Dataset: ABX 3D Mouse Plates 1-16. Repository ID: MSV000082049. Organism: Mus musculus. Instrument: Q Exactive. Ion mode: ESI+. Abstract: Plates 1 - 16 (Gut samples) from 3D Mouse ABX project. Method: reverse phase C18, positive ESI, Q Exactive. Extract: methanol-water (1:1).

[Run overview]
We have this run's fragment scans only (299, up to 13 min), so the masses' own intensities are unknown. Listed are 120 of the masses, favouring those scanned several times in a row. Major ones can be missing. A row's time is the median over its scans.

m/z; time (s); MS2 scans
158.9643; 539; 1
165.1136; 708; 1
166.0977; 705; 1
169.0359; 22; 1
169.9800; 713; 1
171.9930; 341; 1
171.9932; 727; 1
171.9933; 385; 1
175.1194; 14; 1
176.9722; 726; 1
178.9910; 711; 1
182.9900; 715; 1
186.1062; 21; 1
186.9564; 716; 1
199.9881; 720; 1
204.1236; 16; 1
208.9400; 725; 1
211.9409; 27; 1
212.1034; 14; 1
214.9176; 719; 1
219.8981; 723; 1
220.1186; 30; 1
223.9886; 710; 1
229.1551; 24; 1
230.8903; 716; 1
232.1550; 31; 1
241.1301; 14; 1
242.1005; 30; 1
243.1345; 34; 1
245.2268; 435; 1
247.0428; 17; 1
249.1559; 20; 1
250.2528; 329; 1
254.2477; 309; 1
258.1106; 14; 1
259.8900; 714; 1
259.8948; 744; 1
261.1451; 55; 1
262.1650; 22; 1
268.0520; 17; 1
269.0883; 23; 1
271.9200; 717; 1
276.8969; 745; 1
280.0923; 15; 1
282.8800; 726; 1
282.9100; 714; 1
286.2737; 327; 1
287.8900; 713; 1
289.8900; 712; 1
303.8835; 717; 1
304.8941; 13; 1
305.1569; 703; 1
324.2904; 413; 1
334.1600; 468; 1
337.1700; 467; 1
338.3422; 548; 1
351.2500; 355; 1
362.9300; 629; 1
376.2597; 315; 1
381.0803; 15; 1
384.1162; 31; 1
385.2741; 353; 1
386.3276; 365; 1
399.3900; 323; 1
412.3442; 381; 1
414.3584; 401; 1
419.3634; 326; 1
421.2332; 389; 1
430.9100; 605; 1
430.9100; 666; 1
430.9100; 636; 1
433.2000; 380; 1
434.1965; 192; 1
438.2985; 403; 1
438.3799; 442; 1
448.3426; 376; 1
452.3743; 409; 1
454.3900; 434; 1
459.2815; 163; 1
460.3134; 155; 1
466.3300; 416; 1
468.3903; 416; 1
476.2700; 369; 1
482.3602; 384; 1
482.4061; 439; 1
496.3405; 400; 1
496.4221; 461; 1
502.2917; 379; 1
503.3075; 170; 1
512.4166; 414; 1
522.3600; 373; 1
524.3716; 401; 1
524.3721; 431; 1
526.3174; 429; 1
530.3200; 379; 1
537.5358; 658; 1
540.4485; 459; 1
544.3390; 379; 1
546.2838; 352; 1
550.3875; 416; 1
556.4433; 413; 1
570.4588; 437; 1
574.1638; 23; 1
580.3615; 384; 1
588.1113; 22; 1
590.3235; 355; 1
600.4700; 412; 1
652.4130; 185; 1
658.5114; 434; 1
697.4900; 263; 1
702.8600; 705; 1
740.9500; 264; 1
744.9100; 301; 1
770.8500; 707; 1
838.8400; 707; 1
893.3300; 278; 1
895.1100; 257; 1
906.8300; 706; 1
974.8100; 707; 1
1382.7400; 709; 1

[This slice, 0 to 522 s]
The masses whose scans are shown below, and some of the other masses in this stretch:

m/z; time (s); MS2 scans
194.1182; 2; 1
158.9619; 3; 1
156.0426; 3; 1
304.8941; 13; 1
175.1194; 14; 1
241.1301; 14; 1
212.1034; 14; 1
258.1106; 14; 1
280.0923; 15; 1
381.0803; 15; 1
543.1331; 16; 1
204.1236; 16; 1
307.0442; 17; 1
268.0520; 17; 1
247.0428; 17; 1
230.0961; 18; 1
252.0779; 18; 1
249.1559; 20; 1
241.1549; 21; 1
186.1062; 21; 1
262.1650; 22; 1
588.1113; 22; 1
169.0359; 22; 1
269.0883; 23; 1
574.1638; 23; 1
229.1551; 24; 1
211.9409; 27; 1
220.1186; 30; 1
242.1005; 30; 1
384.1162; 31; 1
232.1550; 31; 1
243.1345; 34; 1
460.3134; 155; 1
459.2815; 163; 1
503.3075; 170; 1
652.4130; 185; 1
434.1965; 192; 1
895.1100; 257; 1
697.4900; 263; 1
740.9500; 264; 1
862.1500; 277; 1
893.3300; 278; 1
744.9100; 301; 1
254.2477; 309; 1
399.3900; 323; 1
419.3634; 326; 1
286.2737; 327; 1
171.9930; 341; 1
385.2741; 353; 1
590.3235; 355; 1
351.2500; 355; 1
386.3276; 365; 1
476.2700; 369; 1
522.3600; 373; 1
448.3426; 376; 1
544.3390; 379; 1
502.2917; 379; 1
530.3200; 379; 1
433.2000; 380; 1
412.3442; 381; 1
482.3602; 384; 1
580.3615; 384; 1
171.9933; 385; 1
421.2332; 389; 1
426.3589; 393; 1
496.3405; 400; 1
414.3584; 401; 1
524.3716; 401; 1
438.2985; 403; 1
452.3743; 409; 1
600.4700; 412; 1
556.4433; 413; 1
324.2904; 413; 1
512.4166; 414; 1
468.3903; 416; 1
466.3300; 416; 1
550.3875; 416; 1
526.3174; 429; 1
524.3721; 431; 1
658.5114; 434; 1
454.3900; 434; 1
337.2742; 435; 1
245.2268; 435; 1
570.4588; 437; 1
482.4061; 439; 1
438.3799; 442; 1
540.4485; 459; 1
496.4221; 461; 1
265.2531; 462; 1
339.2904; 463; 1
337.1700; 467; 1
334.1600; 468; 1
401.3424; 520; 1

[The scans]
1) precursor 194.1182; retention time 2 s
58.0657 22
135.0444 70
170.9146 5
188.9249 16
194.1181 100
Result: [M]+ of C11H16NO2; a weak lead is (4-carboxyphenyl)methyl-trimethylazanium, C[N+](C)(C)Cc1ccc(C(=O)O)cc1 or something close to it. Likely class: Benzene and substituted derivatives.
Possible structures for C11H16NO2 [M]+ (probability): (4-carboxyphenyl)methyl-trimethylazanium, C[N+](C)(C)Cc1ccc(C(=O)O)cc1 0.39; (3-carboxyphenyl)methyl-trimethylazanium, C[N+](C)(C)Cc1cccc(C(=O)O)c1 0.03; other 0.58
Annotated peaks: m/z 194.1181 C11H16NO2+ (precursor); m/z 135.0444 C8H7O2+ (C3H9N lost); m/z 58.0657 C3H8N+ (C8H8O2 lost)

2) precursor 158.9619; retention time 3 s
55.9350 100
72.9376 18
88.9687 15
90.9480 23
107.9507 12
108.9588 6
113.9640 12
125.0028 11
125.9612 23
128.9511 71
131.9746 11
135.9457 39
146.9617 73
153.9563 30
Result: Reads as salt cluster ion.

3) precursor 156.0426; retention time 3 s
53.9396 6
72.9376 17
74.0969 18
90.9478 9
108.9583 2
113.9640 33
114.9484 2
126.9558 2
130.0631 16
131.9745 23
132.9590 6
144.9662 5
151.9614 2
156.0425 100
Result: Reads as inorganic or metal-containing ion. A better scan would help confirm this.

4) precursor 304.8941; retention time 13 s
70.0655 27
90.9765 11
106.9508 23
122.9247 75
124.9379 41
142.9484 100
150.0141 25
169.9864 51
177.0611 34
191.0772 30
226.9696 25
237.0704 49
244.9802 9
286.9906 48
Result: Reads as inorganic or metal-containing ion.

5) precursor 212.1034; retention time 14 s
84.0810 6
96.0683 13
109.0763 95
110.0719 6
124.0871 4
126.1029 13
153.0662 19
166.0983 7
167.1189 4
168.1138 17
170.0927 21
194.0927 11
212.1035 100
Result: [M+H]+ of C9H13N3O3, probably N-Acetyl-3-methylhistidine, CC(=O)NC(Cc1cncn1C)C(=O)O. Likely class: Carboxylic acids and derivatives.
Possible structures for C9H13N3O3 [M+H]+ (probability): N-Acetyl-3-methylhistidine, CC(=O)NC(Cc1cncn1C)C(=O)O 0.71; N-Acetyl-1-methyl-histidine, CC(=O)NC(Cc1cn(C)cn1)C(=O)O 0.07; other 0.22
Annotated peaks: m/z 212.1035 C9H14N3O3+ (precursor); m/z 194.0927 C9H12N3O2+ (H2O lost); m/z 170.0927 C7H12N3O2+ (C2H2O lost); m/z 168.1138 C8H14N3O+ (CO2 lost); m/z 166.0983 C8H12N3O+ (CH2O2 lost); m/z 153.0662 C7H9N2O2+ (*C(Cc1cncn1C)C(=O)O); m/z 126.1029 C6H12N3+ (C3H2O3 lost); m/z 124.0871 C6H10N3+ (C3H4O3 lost); m/z 110.0719 C5H8N3+ histidine immonium; m/z 109.0763 C6H9N2+ (C3H5NO3 lost); m/z 84.0810 C5H10N+ (C4H4N2O3 lost)

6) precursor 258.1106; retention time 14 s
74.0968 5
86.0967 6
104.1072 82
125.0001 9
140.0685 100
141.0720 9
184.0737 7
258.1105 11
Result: Composition C8H21NO6P+; not identified further. Some main peaks are unassigned, so the spectrum may be mixed.

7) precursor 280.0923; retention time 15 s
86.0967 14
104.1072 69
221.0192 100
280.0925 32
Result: Glycero-3-phosphocholine, C[N+](C)(C)CCOP(=O)([O-])OCC(O)CO; C8H20NO6P, [M+Na]+. No standard was run. Likely class: Glycerophospholipids.
Possible structures for C8H20NO6P [M+Na]+ (probability): Glycero-3-phosphocholine, C[N+](C)(C)CCOP(=O)([O-])OCC(O)CO 0.98; other 0.02
Annotated peaks: m/z 280.0925 C8H20NNaO6P+ (precursor); m/z 221.0192 C5H11NaO6P+ (*CCOP(=O)([O-])OCC(O)CO); m/z 104.1072 C5H14NO+ choline; m/z 86.0967 C5H12N+ (C3H8NaO6P lost)

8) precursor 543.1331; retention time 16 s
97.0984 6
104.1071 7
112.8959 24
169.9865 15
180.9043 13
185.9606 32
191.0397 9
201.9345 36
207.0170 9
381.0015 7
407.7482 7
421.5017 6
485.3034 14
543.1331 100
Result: Composition C21H28NaO15+; not identified further. A better scan would help confirm this. Some main peaks are unassigned, so the spectrum may be mixed.

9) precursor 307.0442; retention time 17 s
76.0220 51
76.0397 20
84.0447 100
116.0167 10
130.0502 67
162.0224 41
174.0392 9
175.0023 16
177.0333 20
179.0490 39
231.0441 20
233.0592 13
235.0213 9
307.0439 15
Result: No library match. Formula: undetermined. Neutral losses: C5H8O4 to 175.0023. Fragments with one fitting formula: 130.0502 C5H8NO3+, 84.0447 C4H6NO+, 76.0397 C2H6NO2+.

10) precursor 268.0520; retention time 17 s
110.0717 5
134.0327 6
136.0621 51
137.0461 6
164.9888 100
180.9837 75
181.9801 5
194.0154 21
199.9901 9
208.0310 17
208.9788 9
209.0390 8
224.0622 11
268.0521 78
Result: [M+K]+ of C9H15N3O2S, probably Ergothioneine, C[N+](C)(C)C(Cc1cnc([S-])[nH]1)C(=O)O. Likely class: Carboxylic acids and derivatives. Another ion of the same compound would help confirm this.
Annotated peaks: m/z 268.0521 C9H15KN3O2S+ (precursor); m/z 224.0622 C8H15KN3S+ (CO2 lost); m/z 208.9788 C6H6KN2O2S+ (*C(Cc1cnc([S-])[nH]1)C(=O)O); m/z 208.0310 C7H11KN3S+ (C2H4O2 lost); m/z 199.9901 C4H7KN3O2S+ (C5H8 lost); m/z 194.0154 C6H9KN3S+ (C3H6O2 lost); m/z 180.9837 C5H6KN2OS+ (C4H9NO lost); m/z 164.9888 C5H6KN2S+ (C4H9NO2 lost); m/z 110.0717 C5H8N3+ histidine immonium

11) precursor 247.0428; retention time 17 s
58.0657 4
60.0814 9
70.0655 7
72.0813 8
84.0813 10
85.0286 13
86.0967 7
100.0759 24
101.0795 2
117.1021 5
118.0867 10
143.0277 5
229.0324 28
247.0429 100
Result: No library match. Formula candidates: C5H15N2O5S2+ 0.22. Neutral losses: H2O to 229.0324. Fragments with one fitting formula: 85.0286 C4H5O2+.

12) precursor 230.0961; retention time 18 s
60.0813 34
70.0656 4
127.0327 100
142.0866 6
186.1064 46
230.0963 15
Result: Elutes with scan 10, and together they fit one molecule, C9H15N3O2S, as [M+K]+ there and [M+H]+ here. Putatively Ergothioneine (C9H15N3O2S, [M+H]+): C[N+](C)(C)C(Cc1c[nH]c(=S)[nH]1)C(=O)[O-]. Class: Organic acids and derivatives > Carboxylic acids and derivatives.
Annotated peaks: m/z 230.0963 C9H16N3O2S+ (precursor); m/z 186.1064 C8H16N3S+ (CO2 lost); m/z 127.0327 C5H7N2S+ (C4H9NO2 lost); m/z 60.0813 C3H10N+ protonated trimethylamine

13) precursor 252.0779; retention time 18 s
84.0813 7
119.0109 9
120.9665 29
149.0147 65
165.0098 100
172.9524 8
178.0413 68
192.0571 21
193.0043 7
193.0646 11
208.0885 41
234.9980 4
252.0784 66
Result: Comes out with scan 10, and together they fit one molecule, C9H15N3O2S, as [M+K]+ there and [M+Na]+ here. [M+Na]+ of C9H15N3O2S; best candidate, uncertain: Ergothioneine, C[N+](C)(C)C(Cc1cnc([S-])[nH]1)C(=O)O. Likely class: Carboxylic acids and derivatives.
Possible structures for C9H15N3O2S [M+Na]+ (probability): Ergothioneine, C[N+](C)(C)C(Cc1cnc([S-])[nH]1)C(=O)O 0.50; other 0.50
Annotated peaks: m/z 252.0784 C9H15N3NaO2S+ (precursor); m/z 208.0885 C8H15N3NaS+ (CO2 lost); m/z 193.0043 C6H6N2NaO2S+ (C3H9N lost); m/z 192.0571 C7H11N3NaS+ (C2H4O2 lost); m/z 178.0413 C6H9N3NaS+ (C3H6O2 lost); m/z 165.0098 C5H6N2NaOS+ (C4H9NO lost); m/z 149.0147 C5H6N2NaS+ (C4H9NO2 lost); m/z 119.0109 C5H4NaO2+ (C4H11N3S lost); m/z 84.0813 C5H10N+ (C4H5N2NaO2S lost)

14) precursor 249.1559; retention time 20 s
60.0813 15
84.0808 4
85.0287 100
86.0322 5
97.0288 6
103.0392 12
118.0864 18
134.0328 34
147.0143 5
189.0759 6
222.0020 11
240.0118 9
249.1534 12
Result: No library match. Formula: undetermined. Fragments with one fitting formula: 118.0864 C5H12NO2+, 97.0288 C5H5O2+, 85.0287 C4H5O2+, 60.0813 C3H10N+.

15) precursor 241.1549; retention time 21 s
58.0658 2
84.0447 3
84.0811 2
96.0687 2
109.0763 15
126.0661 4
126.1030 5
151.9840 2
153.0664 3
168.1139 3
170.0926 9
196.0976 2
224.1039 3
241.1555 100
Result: Composition C12H21N2O3+; not identified further. Likely class: Carboxylic acids and derivatives. A better scan would help confirm this.
Possible structures for C12H20N2O3 [M+H]+ (probability): 6-amino-2-(hex-5-ynoylamino)hexanoic acid, C#CCCCC(=O)NC(CCCCN)C(=O)O 0.10; O=C(NC1(C(=O)O)CCCC1)C1CCCCN1 0.05; other 0.85
Annotated peaks: m/z 241.1555 C12H21N2O3+ (precursor); m/z 196.0976 C10H14NO3+ (C2H7N lost); m/z 153.0664 C7H9N2O2+ (C5H12O lost); m/z 109.0763 C6H9N2+ (C6H12O3 lost); m/z 84.0811 C5H10N+ (C7H11NO3 lost); m/z 84.0447 C4H6NO+ (C8H15NO2 lost); m/z 58.0658 C3H8N+ (C9H13NO3 lost)

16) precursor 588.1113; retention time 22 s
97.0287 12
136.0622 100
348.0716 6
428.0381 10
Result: [M+H]+ of C17H27N5O14P2; probably CCOC1OC(COP(=O)(O)OP(=O)(O)OCC2OC(n3cnc4c(N)ncnc43)C(O)C2O)C(O)C1O or a near isomer. Likely class: Purine nucleotides.
Annotated peaks: m/z 136.0622 C5H6N5+; m/z 97.0287 C5H5O2+

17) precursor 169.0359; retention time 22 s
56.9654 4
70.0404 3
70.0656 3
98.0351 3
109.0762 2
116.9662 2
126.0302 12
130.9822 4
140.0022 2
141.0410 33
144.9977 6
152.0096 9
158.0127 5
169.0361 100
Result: [M+H]+ of C5H4N4O3; best candidate, uncertain: Uric acid, O=c1[nH]c(=O)c2[nH]c(O)nc2[nH]1. Likely class: Imidazopyrimidines.
Possible structures for C5H4N4O3 [M+H]+ (probability): Uric acid, O=c1[nH]c(=O)c2[nH]c(O)nc2[nH]1 0.61; 2,4-dihydro-1H-pyrazolo[4,3-d]pyrimidine-3,5,7-trione, O=c1[nH]c(=O)c2[nH][nH]c(=O)c2[nH]1 0.13; other 0.26
Annotated peaks: m/z 169.0361 C5H5N4O3+ (precursor); m/z 141.0410 C4H5N4O2+ (CO lost); m/z 126.0302 C4H4N3O2+ (HNCO lost); m/z 98.0351 C3H4N3O+ (C2HNO2 lost)

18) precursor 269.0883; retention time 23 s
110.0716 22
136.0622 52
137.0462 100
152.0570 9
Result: [M+H]+ of C10H12N4O5, probably Inosine, O=c1nc[nH]c2c1ncn2C1OC(CO)C(O)C1O. Likely class: Purine nucleosides.
Possible structures for C10H12N4O5 [M+H]+ (probability): Inosine, O=c1nc[nH]c2c1ncn2C1OC(CO)C(O)C1O 0.88; other 0.12
Annotated peaks: m/z 137.0462 C5H5N4O+ (*n1cnc2c(=O)nc[nH]c21); m/z 110.0716 C5H8N3+ (C5H5NO5 lost)

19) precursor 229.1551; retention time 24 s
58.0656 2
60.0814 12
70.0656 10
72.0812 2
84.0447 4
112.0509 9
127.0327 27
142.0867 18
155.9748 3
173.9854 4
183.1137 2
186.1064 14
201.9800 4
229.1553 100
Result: Composition C11H21N2O3+; not identified further. A better scan would help confirm this.

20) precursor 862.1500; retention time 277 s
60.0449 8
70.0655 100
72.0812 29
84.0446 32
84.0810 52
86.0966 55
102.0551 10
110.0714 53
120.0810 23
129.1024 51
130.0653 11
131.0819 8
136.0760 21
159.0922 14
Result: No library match. Formula: undetermined. Fragments with one fitting formula: 159.0922 C10H11N2+, 136.0760 C8H10NO+, 131.0819 C5H11N2O2+, 130.0653 C9H8N+, 120.0810 C8H10N+, 110.0714 C5H8N3+, 102.0551 C4H8NO2+, 86.0966 C5H12N+, 84.0810 C5H10N+, 84.0446 C4H6NO+, 72.0812 C4H10N+, 70.0655 C4H8N+, 60.0449 C2H6NO+.

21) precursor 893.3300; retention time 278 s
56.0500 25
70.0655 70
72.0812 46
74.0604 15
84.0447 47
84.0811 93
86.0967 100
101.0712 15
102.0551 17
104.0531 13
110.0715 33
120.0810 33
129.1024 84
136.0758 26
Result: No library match. Formula: undetermined. Fragments with one fitting formula: 120.0810 C8H10N+, 110.0715 C5H8N3+, 102.0551 C4H8NO2+, 101.0712 C4H9N2O+, 86.0967 C5H12N+, 84.0811 C5H10N+, 84.0447 C4H6NO+, 74.0604 C3H8NO+, 72.0812 C4H10N+, 70.0655 C4H8N+, 56.0500 C3H6N+.

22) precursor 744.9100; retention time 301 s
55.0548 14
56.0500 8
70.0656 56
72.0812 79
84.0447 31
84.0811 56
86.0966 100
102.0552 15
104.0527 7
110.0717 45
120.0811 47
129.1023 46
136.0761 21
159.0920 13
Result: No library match. Formula: undetermined. Fragments with one fitting formula: 159.0920 C10H11N2+, 136.0761 C8H10NO+, 120.0811 C8H10N+, 102.0552 C4H8NO2+, 86.0966 C5H12N+, 84.0811 C5H10N+, 84.0447 C4H6NO+, 72.0812 C4H10N+, 70.0656 C4H8N+, 56.0500 C3H6N+, 55.0548 C4H7+.

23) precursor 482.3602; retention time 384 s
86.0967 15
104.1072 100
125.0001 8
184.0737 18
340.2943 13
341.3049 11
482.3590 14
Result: [M+H]+ of LPC O-16:0, C24H52NO6P; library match, given at the level the spectrum supports. (ether lysophosphatidylcholine).
Annotated peaks: m/z 482.3590 C24H53NO6P+ (precursor); m/z 184.0737 C5H15NO4P+; m/z 125.0001 C2H6O4P+; m/z 104.1072 C5H14NO+; m/z 86.0967 C5H12N+

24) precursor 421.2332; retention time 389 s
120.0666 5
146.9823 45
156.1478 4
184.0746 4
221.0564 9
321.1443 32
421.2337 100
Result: C18H39NaO7P+; most likely C18H39O7P as [M+Na]+. No structure assigned. Likely class: Organic phosphoric acids and derivatives.
Possible structures for C18H39O7P [M+Na]+ (probability): Tri(butoxyethyl)phosphate, CCCCOCCOP(=O)(OCCOCCCC)OCCOCCCC 0.17; other 0.83
Annotated peaks: m/z 421.2337 C18H39NaO7P+ (precursor); m/z 321.1443 C12H27NaO6P+ (C6H12O lost); m/z 221.0564 C6H15NaO5P+; m/z 146.9823 C2H5NaO4P+

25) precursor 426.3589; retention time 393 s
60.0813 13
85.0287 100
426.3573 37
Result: Composition C25H48NO4+; not identified further. Likely class: Fatty Acyls.
Annotated peaks: m/z 426.3573 C25H48NO4+ (precursor); m/z 85.0287 C4H5O2+; m/z 60.0813 C3H10N+

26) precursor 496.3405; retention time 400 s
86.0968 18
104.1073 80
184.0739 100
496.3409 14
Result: Lipid: LPC 16:0 (C24H50NO7P, [M+H]+).
Annotated peaks: m/z 496.3409 C24H51NO7P+ (precursor); m/z 184.0739 C5H15NO4P+; m/z 104.1073 C5H14NO+; m/z 86.0968 C5H12N+

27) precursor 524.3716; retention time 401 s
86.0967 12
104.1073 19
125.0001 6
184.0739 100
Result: lysophosphatidylcholine; LPC 18:0; C26H54NO7P; [M+H]+. The spectrum gives chain length, not branching or attachment site.
Annotated peaks: m/z 184.0739 C5H15NO4P+; m/z 125.0001 C2H6O4P+; m/z 104.1073 C5H14NO+; m/z 86.0967 C5H12N+

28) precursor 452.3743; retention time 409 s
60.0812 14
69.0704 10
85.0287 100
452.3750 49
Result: Composition C27H50NO4+; not identified further. Likely class: Fatty Acyls.
Annotated peaks: m/z 452.3750 C27H50NO4+ (precursor); m/z 85.0287 C4H5O2+; m/z 69.0704 C5H9+; m/z 60.0812 C3H10N+

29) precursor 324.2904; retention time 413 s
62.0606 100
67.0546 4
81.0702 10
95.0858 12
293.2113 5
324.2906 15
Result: NAE 18:2, C20H37NO2, [M+H]+; N-acylethanolamine by its class-specific fragments.
Annotated peaks: m/z 324.2906 C20H38NO2+ (precursor); m/z 95.0858 C7H11+; m/z 81.0702 C6H9+; m/z 67.0546 C5H7+; m/z 62.0606 C2H8NO+

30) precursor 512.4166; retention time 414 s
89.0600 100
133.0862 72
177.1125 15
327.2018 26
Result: C26H58NO8+; most likely C26H54O8 as [M+NH4]+. No structure assigned. Likely class: Organooxygen compounds.
Annotated peaks: m/z 327.2018 C14H31O8+ (C12H27N lost); m/z 177.1125 C8H17O4+; m/z 133.0862 C6H13O3+; m/z 89.0600 C4H9O2+

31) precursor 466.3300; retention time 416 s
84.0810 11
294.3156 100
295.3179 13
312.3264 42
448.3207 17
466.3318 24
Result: C23H49NO6P+; most likely C23H48NO6P as [M+H]+. No structure assigned. Likely class: Glycerophospholipids.
Possible structures for C23H48NO6P [M+H]+ (probability): CCCCCCCCC=CCCCCCCCCNCCOP(=O)(O)OCC(O)CO (in silico) 0.09; other 0.91
Annotated peaks: m/z 466.3318 C23H49NO6P+ (precursor); m/z 448.3207 C23H47NO5P+ (H2O lost); m/z 312.3264 C20H42NO+ (C3H7O5P lost); m/z 294.3156 C20H40N+ (C3H9O6P lost); m/z 84.0810 C5H10N+

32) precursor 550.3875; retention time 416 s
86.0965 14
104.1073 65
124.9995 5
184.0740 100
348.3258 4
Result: LPC 20:1, C28H56NO7P, [M+H]+; lysophosphatidylcholine by its class-specific fragments.
Annotated peaks: m/z 348.3258 C23H42NO+; m/z 184.0740 C5H15NO4P+; m/z 124.9995 C2H6O4P+; m/z 104.1073 C5H14NO+; m/z 86.0965 C5H12N+

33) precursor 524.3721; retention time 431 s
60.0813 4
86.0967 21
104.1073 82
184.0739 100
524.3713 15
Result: LPC 18:0, C26H54NO7P, [M+H]+; lysophosphatidylcholine by its class-specific fragments.
Annotated peaks: m/z 524.3713 C26H55NO7P+ (precursor); m/z 184.0739 C5H15NO4P+; m/z 104.1073 C5H14NO+; m/z 86.0967 C5H12N+; m/z 60.0813 C3H10N+

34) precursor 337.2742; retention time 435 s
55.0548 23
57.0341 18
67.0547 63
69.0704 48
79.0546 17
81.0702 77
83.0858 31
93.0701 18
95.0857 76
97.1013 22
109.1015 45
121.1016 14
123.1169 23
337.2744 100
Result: Composition C21H37O3+; not identified further.
Annotated peaks: m/z 337.2744 C21H37O3+ (precursor); m/z 123.1169 C9H15+; m/z 121.1016 C9H13+; m/z 109.1015 C8H13+; m/z 97.1013 C7H13+; m/z 95.0857 C7H11+; m/z 93.0701 C7H9+; m/z 83.0858 C6H11+; m/z 81.0702 C6H9+; m/z 79.0546 C6H7+; m/z 69.0704 C5H9+; m/z 67.0547 C5H7+; m/z 57.0341 C3H5O+; m/z 55.0548 C4H7+

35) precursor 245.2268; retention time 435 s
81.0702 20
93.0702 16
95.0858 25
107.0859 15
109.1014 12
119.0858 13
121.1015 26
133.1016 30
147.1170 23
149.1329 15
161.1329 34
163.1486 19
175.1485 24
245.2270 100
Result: Composition C18H29+; not identified further.
Annotated peaks: m/z 245.2270 C18H29+ (precursor); m/z 175.1485 C13H19+ (C5H10 lost); m/z 163.1486 C12H19+ (C6H10 lost); m/z 161.1329 C12H17+ (C6H12 lost); m/z 149.1329 C11H17+ (C7H12 lost); m/z 147.1170 C11H15+ (C7H14 lost); m/z 133.1016 C10H13+ (C8H16 lost); m/z 121.1015 C9H13+ (C9H16 lost); m/z 119.0858 C9H11+ (C9H18 lost); m/z 109.1014 C8H13+ (C10H16 lost); m/z 107.0859 C8H11+ (C10H18 lost); m/z 95.0858 C7H11+ (C11H18 lost); m/z 93.0702 C7H9+ (C11H20 lost); m/z 81.0702 C6H9+ (C12H20 lost)

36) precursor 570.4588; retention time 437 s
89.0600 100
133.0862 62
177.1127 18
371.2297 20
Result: C29H64NO9+; most likely C29H60O9 as [M+NH4]+. No structure assigned. Likely class: Organooxygen compounds.
Possible structures for C29H60O9 [M+NH4]+ (probability): CCCCCCCCCCCC(C)OCCOCCOCCOCCOCCOCCOCCOCCO 0.26; CCCCCCCCCCCCCOCCOCCOCCOCCOCCOCCOCCOCCO 0.14; CCCCCCCCCCC(CC)OCCOCCOCCOCCOCCOCCOCCOCCO (in silico) 0.04; CCCCCCC(CCCCCC)OCCOCCOCCOCCOCCOCCOCCOCCO (in silico) 0.03; other 0.53
Annotated peaks: m/z 371.2297 C16H35O9+ (C13H29N lost); m/z 177.1127 C8H17O4+; m/z 133.0862 C6H13O3+; m/z 89.0600 C4H9O2+

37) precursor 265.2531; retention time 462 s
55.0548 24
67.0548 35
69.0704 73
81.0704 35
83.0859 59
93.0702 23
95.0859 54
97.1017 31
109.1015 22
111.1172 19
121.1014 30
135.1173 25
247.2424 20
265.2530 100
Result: Composition C18H33O+; not identified further. Likely class: Fatty Acyls.
Annotated peaks: m/z 265.2530 C18H33O+ (precursor); m/z 247.2424 C18H31+ (H2O lost); m/z 135.1173 C10H15+ (C8H18O lost); m/z 121.1014 C9H13+ (C9H20O lost); m/z 111.1172 C8H15+ (C10H18O lost); m/z 109.1015 C8H13+ (C10H20O lost); m/z 97.1017 C7H13+ (C11H20O lost); m/z 95.0859 C7H11+ (C11H22O lost); m/z 93.0702 C7H9+ (C11H24O lost); m/z 83.0859 C6H11+ (C12H22O lost); m/z 81.0704 C6H9+ (C12H24O lost); m/z 69.0704 C5H9+ (C13H24O lost); m/z 67.0548 C5H7+ (C13H26O lost); m/z 55.0548 C4H7+

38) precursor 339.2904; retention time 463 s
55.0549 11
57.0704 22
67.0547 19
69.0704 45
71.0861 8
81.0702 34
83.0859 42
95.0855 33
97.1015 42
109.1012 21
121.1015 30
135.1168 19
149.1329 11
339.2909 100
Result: C21H39O3+; most likely C21H40O4 as [M+H-H2O]+. No structure assigned. Likely class: Glycerolipids.
Annotated peaks: m/z 339.2909 C21H39O3+ (precursor); m/z 149.1329 C11H17+ (C10H22O3 lost); m/z 135.1168 C10H15+; m/z 121.1015 C9H13+; m/z 109.1012 C8H13+; m/z 97.1015 C7H13+; m/z 95.0855 C7H11+; m/z 83.0859 C6H11+; m/z 81.0702 C6H9+; m/z 71.0861 C5H11+; m/z 69.0704 C5H9+; m/z 67.0547 C5H7+; m/z 57.0704 C4H9+; m/z 55.0549 C4H7+

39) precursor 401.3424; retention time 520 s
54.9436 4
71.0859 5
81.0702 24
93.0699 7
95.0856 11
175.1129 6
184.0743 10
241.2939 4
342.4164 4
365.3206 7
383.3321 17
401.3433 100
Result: Precursor ion composition C27H45O2+; no structure assigned.
Annotated peaks: m/z 401.3433 C27H45O2+ (precursor); m/z 383.3321 C27H43O+ (H2O lost); m/z 365.3206 C27H41+ (2 H2O lost); m/z 175.1129 C12H15O+; m/z 95.0856 C7H11+; m/z 93.0699 C7H9+; m/z 81.0702 C6H9+; m/z 71.0859 C5H11+

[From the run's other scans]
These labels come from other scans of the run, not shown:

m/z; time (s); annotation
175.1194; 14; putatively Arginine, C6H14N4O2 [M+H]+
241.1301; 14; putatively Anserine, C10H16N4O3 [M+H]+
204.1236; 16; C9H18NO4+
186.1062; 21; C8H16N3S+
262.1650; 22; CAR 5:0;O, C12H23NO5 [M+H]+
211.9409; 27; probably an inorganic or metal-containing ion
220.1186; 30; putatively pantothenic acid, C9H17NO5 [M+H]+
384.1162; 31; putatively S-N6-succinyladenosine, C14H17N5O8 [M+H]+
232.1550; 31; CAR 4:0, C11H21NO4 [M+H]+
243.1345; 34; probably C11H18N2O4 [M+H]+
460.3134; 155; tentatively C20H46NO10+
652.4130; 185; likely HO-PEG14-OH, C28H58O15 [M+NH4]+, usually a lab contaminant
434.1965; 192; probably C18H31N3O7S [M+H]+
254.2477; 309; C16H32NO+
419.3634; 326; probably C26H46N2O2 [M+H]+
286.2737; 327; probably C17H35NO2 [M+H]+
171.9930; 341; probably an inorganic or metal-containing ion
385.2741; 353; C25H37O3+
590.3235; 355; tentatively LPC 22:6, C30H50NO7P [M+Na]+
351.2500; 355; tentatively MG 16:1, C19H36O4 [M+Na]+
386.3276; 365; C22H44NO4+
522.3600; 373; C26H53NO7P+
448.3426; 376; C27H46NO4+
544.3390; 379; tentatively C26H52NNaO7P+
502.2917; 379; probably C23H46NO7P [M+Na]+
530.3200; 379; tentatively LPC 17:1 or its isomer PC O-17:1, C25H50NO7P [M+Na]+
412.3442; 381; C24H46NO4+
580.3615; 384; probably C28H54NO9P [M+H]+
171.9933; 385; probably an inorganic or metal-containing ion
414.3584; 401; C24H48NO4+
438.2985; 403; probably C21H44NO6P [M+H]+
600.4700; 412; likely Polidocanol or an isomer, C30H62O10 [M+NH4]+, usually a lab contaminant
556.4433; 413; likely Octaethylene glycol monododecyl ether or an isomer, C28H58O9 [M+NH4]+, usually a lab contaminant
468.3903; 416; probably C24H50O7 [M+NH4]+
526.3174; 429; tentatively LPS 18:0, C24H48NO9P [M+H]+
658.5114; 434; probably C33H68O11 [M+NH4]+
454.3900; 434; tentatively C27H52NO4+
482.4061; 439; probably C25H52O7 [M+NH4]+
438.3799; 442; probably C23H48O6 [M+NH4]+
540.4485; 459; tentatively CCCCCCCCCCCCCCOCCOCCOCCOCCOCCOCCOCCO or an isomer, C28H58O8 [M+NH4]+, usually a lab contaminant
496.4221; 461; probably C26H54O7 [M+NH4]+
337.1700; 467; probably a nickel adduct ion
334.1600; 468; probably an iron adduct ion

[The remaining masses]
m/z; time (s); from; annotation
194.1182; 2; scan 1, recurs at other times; tentatively (4-carboxyphenyl)methyl-trimethylazanium or an isomer, C11H16NO2 [M]+, usually a lab contaminant (perhaps background, or a peak's tail)
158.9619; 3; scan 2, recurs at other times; probably a salt cluster ion (perhaps background, or a peak's tail)
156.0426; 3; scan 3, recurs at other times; probably an inorganic or metal-containing ion (perhaps background, or a peak's tail)
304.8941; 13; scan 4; probably an inorganic or metal-containing ion
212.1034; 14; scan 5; likely N-Acetyl-3-methylhistidine, C9H13N3O3 [M+H]+
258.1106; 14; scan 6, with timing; probably [M+H]+ of the molecule that gives 280.0923 (Glycero-3-phosphocholine)
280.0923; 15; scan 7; Glycero-3-phosphocholine, C8H20NO6P [M+Na]+
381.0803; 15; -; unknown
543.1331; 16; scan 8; probably C21H28NaO15+ (the spectrum may be mixed)
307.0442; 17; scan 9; unknown
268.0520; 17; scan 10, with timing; probably [M+K]+ of the molecule that gives 230.0961 (putatively Ergothioneine)
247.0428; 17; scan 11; unknown
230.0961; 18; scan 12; putatively Ergothioneine, C9H15N3O2S [M+H]+
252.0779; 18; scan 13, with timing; probably [M+Na]+ of the molecule that gives 230.0961 (putatively Ergothioneine)
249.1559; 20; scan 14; unknown
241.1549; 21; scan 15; probably C12H21N2O3+
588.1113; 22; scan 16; likely CCOC1OC(COP(=O)(O)OP(=O)(O)OCC2OC(n3cnc4c(N)ncnc43)C(O)C2O)C(O)C1O or an isomer, C17H27N5O14P2 [M+H]+
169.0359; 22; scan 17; tentatively Uric acid, C5H4N4O3 [M+H]+
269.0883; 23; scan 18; likely Inosine, C10H12N4O5 [M+H]+
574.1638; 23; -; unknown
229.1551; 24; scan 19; probably C11H21N2O3+
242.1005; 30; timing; probably [M+Na]+ of the molecule that gives 220.1186 (putatively pantothenic acid)
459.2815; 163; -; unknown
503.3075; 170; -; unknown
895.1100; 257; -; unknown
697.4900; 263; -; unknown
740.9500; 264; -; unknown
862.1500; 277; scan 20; unknown
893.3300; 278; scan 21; unknown
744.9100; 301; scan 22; unknown
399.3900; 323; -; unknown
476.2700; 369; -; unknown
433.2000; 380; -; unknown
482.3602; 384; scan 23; putatively LPC O-16:0, C24H52NO6P [M+H]+
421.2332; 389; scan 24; probably C18H39O7P [M+Na]+
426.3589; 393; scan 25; C25H48NO4+
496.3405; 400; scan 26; LPC 16:0, C24H50NO7P [M+H]+
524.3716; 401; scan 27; LPC 18:0, C26H54NO7P [M+H]+
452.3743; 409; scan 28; C27H50NO4+
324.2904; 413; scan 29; NAE 18:2, C20H37NO2 [M+H]+
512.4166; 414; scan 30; probably C26H54O8 [M+NH4]+
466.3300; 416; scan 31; probably C23H48NO6P [M+H]+
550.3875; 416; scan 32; LPC 20:1, C28H56NO7P [M+H]+
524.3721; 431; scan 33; LPC 18:0, C26H54NO7P [M+H]+
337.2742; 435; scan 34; C21H37O3+
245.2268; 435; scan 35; C18H29+
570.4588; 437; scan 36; probably C29H60O9 [M+NH4]+
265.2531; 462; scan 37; C18H33O+
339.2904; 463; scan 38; probably C21H40O4 [M+H-H2O]+
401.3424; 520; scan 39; C27H45O2+

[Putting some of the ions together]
- At 15 s, 2 masses probably come from one molecule, Glycero-3-phosphocholine (C8H20NO6P): 280.0923 [M+Na]+ and 258.1106 [M+H]+.
- At 18 s, 3 masses probably come from one molecule, putatively Ergothioneine (C9H15N3O2S): 230.0961 [M+H]+, 252.0779 [M+Na]+ and 268.0520 [M+K]+.
- At 30 s, 2 masses probably come from one molecule, putatively pantothenic acid (C9H17NO5): 220.1186 [M+H]+ and 242.1005 [M+Na]+.